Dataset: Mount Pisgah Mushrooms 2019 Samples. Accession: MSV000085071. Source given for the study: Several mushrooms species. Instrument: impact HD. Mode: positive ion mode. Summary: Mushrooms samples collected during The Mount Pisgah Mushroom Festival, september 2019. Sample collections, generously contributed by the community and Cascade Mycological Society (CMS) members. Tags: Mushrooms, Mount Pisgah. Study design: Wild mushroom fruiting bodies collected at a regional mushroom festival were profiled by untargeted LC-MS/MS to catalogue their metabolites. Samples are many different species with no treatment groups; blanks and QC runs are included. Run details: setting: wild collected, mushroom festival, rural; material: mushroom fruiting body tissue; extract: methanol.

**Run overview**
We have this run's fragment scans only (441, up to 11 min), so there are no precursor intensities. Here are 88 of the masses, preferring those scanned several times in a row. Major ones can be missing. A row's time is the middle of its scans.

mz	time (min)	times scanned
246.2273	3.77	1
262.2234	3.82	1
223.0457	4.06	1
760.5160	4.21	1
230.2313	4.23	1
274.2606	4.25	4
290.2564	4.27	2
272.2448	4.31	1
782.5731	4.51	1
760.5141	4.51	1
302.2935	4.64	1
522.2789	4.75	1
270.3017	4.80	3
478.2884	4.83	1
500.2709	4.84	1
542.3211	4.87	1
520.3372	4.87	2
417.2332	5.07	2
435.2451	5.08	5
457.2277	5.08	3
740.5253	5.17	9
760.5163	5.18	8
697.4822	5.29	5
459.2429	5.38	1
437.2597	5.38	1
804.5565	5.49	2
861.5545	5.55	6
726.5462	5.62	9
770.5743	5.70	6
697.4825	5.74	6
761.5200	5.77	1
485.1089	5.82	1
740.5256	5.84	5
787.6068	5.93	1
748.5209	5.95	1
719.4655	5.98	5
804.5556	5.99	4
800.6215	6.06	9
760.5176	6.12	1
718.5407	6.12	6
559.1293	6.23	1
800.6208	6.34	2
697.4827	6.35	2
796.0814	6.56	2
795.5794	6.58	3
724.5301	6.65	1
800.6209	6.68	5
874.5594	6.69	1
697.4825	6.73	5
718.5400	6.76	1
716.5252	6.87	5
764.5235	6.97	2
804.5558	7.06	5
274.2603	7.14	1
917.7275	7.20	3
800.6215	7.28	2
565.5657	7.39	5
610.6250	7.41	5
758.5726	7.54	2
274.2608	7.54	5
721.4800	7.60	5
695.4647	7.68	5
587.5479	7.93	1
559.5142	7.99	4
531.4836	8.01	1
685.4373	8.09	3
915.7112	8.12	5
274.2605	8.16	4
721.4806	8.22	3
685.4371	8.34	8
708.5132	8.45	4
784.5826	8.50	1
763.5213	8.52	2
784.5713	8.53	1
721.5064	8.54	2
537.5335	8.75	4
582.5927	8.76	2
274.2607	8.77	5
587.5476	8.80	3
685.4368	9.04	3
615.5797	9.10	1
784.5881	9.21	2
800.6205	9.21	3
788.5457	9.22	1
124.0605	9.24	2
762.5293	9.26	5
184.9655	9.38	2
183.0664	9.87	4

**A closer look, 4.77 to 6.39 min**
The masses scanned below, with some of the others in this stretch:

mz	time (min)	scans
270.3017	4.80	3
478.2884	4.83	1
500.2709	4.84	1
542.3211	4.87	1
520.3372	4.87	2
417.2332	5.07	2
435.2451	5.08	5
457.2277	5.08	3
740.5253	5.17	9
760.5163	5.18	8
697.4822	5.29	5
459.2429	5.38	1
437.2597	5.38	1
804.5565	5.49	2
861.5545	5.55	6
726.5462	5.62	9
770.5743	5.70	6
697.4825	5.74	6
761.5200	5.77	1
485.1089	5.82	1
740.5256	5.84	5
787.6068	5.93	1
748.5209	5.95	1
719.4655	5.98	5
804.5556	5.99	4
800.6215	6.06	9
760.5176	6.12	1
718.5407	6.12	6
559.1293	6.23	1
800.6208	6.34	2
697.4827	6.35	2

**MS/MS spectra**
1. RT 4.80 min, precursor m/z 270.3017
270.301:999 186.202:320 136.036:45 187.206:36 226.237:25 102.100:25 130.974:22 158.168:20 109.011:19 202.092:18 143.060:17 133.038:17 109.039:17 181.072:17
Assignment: No formula scored well. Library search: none.

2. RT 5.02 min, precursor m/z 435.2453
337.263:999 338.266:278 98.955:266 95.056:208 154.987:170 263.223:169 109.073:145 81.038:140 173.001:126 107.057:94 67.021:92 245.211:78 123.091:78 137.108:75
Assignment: No formula scored well. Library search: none.

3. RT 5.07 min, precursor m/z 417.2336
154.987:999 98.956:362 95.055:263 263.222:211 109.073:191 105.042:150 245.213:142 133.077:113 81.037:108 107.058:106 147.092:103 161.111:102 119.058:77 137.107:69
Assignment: No formula scored well. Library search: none.

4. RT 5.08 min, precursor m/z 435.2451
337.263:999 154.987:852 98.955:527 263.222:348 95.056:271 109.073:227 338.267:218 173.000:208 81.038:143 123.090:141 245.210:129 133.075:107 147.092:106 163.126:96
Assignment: No formula scored well. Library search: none.

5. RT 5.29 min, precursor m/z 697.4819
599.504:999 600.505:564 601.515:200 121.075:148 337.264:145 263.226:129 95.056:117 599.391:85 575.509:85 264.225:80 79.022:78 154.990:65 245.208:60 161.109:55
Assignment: C39H70O8P+; most likely C39H69O8P as [M+H]+. No structure assigned.

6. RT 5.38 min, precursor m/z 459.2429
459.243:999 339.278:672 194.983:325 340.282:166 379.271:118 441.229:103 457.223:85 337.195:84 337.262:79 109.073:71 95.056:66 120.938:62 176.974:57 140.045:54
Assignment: No formula scored well. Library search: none.

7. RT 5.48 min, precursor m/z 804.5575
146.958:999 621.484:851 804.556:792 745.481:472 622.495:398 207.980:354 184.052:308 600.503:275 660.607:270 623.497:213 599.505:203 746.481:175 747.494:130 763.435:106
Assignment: Best ion formula, uncertain: C44H80NNaO8P+.
Peak formulas, by exact mass: 599.505 C39H67O4+; 660.607 C43H80O4+•; 745.481 C41H71NaO8P+ (C3H9N lost); 747.494 C41H73NaO8P+ (C3H7N lost); 804.556 C44H80NNaO8P+ (precursor)

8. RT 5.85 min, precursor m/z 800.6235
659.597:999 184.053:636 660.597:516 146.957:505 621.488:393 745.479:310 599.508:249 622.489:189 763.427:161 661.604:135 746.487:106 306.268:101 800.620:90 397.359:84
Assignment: C45H87NO8P+; most likely C45H86NO8P as [M+H]+. No structure assigned.
Peak formulas, by exact mass: 659.597 C43H79O4+ (C2H8NO4P lost); 800.620 C45H87NO8P+ (precursor)

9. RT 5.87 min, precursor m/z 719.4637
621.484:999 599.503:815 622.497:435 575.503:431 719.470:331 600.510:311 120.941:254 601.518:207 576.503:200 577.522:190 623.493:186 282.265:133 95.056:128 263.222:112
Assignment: Best ion formula, uncertain: C39H69NaO8P+.
Peak formulas, by exact mass: 263.222 C14H31O4+; 599.503 C37H68NaO4+ (C2HO4P lost); 621.484 C39H66NaO4+ (H3PO4 lost); 719.470 C39H69NaO8P+ (precursor)

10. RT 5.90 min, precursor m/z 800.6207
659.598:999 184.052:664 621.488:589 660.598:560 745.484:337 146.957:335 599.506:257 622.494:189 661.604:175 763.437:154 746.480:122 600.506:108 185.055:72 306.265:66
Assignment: Lipid: PE 40:2 (C45H86NO8P, [M+H]+).
Peak formulas, by exact mass: 306.265 C16H36NO4+; 659.598 C43H79O4+ (C2H8NO4P lost)

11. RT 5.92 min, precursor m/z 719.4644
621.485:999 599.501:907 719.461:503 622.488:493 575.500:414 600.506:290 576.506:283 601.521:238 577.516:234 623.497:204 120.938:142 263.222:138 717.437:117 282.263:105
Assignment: Ion formula C39H69NaO8P+; adduct and structure open. This scan alone may not settle the call.

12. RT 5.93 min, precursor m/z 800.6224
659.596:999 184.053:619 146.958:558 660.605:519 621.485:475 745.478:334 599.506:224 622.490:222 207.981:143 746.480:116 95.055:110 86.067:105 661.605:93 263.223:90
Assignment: phosphatidylethanolamine; PE 40:2; C45H86NO8P; [M+H]+.
Peak formulas, by exact mass: 621.485 C34H70O7P+ (C11H17NO lost); 659.596 C43H79O4+ (C2H8NO4P lost); 660.605 C39H83NO4P+ (C6H4O4 lost)

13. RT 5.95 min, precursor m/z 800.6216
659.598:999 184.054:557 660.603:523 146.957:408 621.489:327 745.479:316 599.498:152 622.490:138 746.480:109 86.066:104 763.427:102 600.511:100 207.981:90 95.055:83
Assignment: Fragments are those of a phosphatidylethanolamine. Mass fits PE 40:2, C45H86NO8P, as [M+H]+. Only the total of carbons and double bonds is known.
Peak formulas, by exact mass: 600.511 C35H71NO4P+; 621.489 C37H68NO4P+•; 659.598 C43H79O4+ (C2H8NO4P lost); 660.603 C39H83NO4P+ (C6H4O4 lost)

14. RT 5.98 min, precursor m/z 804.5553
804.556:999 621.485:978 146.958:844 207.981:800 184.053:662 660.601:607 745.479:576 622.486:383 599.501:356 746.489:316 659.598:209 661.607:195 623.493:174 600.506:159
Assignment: Best ion formula, uncertain: C44H80NNaO8P+.
Peak formulas, by exact mass: 745.479 C41H71NaO8P+ (C3H9N lost); 746.489 C41H72NaO8P+•; 804.556 C44H80NNaO8P+ (precursor)

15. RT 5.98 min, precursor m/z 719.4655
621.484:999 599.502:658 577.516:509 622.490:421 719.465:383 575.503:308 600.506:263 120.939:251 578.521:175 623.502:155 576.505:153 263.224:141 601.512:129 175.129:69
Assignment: Probably PA 36:4, C39H69O8P, as [M+Na]+. This scan alone may not settle the call.
Peak formulas, by exact mass: 599.502 C37H68NaO4+ (C2HO4P lost); 621.484 C39H66NaO4+ (H3PO4 lost); 623.502 C39H68NaO4+ (HO4P lost); 719.465 C39H69NaO8P+ (precursor)

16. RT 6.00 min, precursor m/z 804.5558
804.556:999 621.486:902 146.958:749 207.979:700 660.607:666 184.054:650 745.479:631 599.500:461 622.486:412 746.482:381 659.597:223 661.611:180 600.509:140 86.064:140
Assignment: Best ion formula, uncertain: C44H80NNaO8P+.
Peak formulas, by exact mass: 599.500 C37H68NaO4+; 660.607 C43H80O4+•; 745.479 C41H71NaO8P+ (C3H9N lost); 746.482 C41H72NaO8P+•; 804.556 C44H80NNaO8P+ (precursor)

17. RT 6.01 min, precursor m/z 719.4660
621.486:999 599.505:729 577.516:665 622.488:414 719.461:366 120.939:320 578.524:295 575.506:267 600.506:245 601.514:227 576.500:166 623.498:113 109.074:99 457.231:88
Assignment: Probably PA 36:4, C39H69O8P, as [M+Na]+. This scan alone may not settle the call.
Peak formulas, by exact mass: 457.231 C21H39NaO7P+; 575.506 C37H67O4+ (C2H2NaO4P lost); 577.516 C37H69O4+ (C2NaO4P lost); 621.486 C39H66NaO4+ (H3PO4 lost); 623.498 C39H68NaO4+ (HO4P lost); 719.461 C39H69NaO8P+ (precursor)

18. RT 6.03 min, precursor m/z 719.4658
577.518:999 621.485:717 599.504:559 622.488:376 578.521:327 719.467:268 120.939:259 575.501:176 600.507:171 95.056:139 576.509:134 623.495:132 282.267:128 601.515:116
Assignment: Probably PA 36:4, C39H69O8P, as [M+Na]+. This scan alone may not settle the call.
Peak formulas, by exact mass: 577.518 C37H69O4+ (C2NaO4P lost); 599.504 C37H68NaO4+ (C2HO4P lost); 621.485 C39H66NaO4+ (H3PO4 lost); 719.467 C39H69NaO8P+ (precursor)

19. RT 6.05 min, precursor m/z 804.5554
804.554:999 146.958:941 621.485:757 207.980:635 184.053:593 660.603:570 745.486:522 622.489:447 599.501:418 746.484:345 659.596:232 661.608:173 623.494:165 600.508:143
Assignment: Best ion formula, uncertain: C44H80NNaO8P+.
Peak formulas, by exact mass: 600.508 C33H72NNaO4P+; 660.603 C43H80O4+•; 746.484 C41H72NaO8P+•; 804.554 C44H80NNaO8P+ (precursor)

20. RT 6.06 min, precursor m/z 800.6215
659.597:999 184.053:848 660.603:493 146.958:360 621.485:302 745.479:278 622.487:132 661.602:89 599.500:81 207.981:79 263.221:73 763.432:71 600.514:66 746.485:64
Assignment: Fragments are those of a phosphatidylethanolamine. Mass fits PE 40:2, C45H86NO8P, as [M+H]+.
Peak formulas, by exact mass: 263.221 C14H31O4+; 600.514 C35H71NO4P+; 621.485 C34H70O7P+ (C11H17NO lost); 659.597 C43H79O4+ (C2H8NO4P lost)

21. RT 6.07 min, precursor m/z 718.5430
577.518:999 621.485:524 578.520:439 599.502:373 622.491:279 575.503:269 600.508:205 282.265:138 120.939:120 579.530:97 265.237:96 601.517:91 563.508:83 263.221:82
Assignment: PE 34:1, C39H76NO8P, [M+H]+; phosphatidylethanolamine by its class-specific fragments. Sum composition; the individual chains are not resolved.
Peak formulas, by exact mass: 263.221 C14H31O4+; 575.503 C37H67O4+; 577.518 C37H69O4+ (C2H8NO4P lost); 621.485 C34H70O7P+ (C5H7NO lost)

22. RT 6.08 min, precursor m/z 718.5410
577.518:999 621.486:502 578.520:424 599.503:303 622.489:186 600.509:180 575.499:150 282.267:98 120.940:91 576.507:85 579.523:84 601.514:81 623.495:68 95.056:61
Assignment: Level 3: PE 34:1 | C39H76NO8P | [M+H]+.
Peak formulas, by exact mass: 577.518 C37H69O4+ (C2H8NO4P lost); 600.509 C35H71NO4P+ (C4H6O4 lost); 621.486 C34H70O7P+ (C5H7NO lost)

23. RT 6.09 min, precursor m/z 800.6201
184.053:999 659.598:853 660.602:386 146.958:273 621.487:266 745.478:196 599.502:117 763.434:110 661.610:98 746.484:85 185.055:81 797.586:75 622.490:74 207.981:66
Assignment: phosphatidylethanolamine; PE 40:2; C45H86NO8P; [M+H]+.
Peak formulas, by exact mass: 621.487 C34H70O7P+ (C11H17NO lost); 659.598 C43H79O4+ (C2H8NO4P lost); 661.610 C43H81O4+ (C2H6NO4P lost)

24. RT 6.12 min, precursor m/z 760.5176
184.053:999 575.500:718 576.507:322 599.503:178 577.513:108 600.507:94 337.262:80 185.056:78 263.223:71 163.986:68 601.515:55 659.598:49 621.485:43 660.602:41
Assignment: [M+H]+ of PS 34:2, C40H74NO10P (rule-based lipid annotation). Sum composition; the individual chains are not resolved.
Peak formulas, by exact mass: 263.223 C14H31O4+; 575.500 C37H67O4+ (C3H8NO6P lost); 599.503 C39H67O4+; 621.485 C34H70O7P+ (C6H5NO3 lost)

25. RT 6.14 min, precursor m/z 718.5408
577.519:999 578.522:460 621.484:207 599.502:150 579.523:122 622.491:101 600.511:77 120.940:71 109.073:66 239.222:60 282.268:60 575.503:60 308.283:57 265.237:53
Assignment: [M+H]+ of PE 34:1, C39H76NO8P (rule-based lipid annotation). Only the total of carbons and double bonds is known.
Peak formulas, by exact mass: 575.503 C37H67O4+; 577.519 C37H69O4+ (C2H8NO4P lost); 600.511 C35H71NO4P+ (C4H6O4 lost); 621.484 C34H70O7P+ (C5H7NO lost)

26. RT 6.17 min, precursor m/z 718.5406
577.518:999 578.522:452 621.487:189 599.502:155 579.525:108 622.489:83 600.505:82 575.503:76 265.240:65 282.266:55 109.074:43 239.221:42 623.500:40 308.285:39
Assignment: phosphatidylethanolamine; PE 34:1; C39H76NO8P; [M+H]+.
Peak formulas, by exact mass: 575.503 C37H67O4+; 577.518 C37H69O4+ (C2H8NO4P lost); 621.487 C34H70O7P+ (C5H7NO lost)

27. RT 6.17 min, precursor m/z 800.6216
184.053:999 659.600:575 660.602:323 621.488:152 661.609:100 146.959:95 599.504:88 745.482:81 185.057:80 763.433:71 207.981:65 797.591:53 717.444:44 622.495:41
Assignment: Fragments are those of a phosphatidylethanolamine. Mass fits PE 40:2, C45H86NO8P, as [M+H]+.
Peak formulas, by exact mass: 622.495 C37H69NO4P+ (C8H18O4 lost); 659.600 C43H79O4+ (C2H8NO4P lost); 660.602 C39H83NO4P+ (C6H4O4 lost)

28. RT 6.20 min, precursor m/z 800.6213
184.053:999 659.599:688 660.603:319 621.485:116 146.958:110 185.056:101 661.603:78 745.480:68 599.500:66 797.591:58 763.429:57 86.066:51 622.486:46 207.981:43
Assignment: Level 3: PE 40:2 | C45H86NO8P | [M+H]+. Sum composition; the individual chains are not resolved.
Peak formulas, by exact mass: 621.485 C34H70O7P+ (C11H17NO lost); 659.599 C43H79O4+ (C2H8NO4P lost)

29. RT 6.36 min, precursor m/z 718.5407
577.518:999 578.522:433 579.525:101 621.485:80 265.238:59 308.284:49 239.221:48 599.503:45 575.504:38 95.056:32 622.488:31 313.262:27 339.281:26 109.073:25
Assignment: Fragments are those of a phosphatidylethanolamine. Mass fits PE 34:1, C39H76NO8P, as [M+H]+. Sum composition; the individual chains are not resolved.
Peak formulas, by exact mass: 577.518 C37H69O4+ (C2H8NO4P lost); 621.485 C34H70O7P+ (C5H7NO lost)

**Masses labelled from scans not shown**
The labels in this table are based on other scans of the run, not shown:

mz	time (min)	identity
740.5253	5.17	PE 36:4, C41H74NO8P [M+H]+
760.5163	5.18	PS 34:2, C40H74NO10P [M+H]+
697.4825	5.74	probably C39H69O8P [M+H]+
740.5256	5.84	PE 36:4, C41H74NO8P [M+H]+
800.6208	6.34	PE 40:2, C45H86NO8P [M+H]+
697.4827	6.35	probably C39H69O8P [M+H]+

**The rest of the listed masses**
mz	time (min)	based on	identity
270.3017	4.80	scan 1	not assigned
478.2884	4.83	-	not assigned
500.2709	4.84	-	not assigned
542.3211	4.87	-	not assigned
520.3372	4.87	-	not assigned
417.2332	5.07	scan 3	not assigned
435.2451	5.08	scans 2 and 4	not assigned
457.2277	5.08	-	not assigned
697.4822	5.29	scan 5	probably C39H69O8P [M+H]+
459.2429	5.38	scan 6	not assigned
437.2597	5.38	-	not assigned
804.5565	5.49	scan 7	tentatively C44H80NNaO8P+
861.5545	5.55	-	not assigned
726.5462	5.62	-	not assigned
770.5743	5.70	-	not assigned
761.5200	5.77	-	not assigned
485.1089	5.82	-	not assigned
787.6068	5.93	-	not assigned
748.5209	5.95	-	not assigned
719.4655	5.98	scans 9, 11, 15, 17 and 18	likely PA 36:4, C39H69O8P [M+Na]+
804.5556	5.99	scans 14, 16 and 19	tentatively C44H80NNaO8P+
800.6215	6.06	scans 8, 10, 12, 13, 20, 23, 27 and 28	PE 40:2, C45H86NO8P [M+H]+
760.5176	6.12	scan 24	PS 34:2, C40H74NO10P [M+H]+
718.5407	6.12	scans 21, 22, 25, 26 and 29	PE 34:1, C39H76NO8P [M+H]+
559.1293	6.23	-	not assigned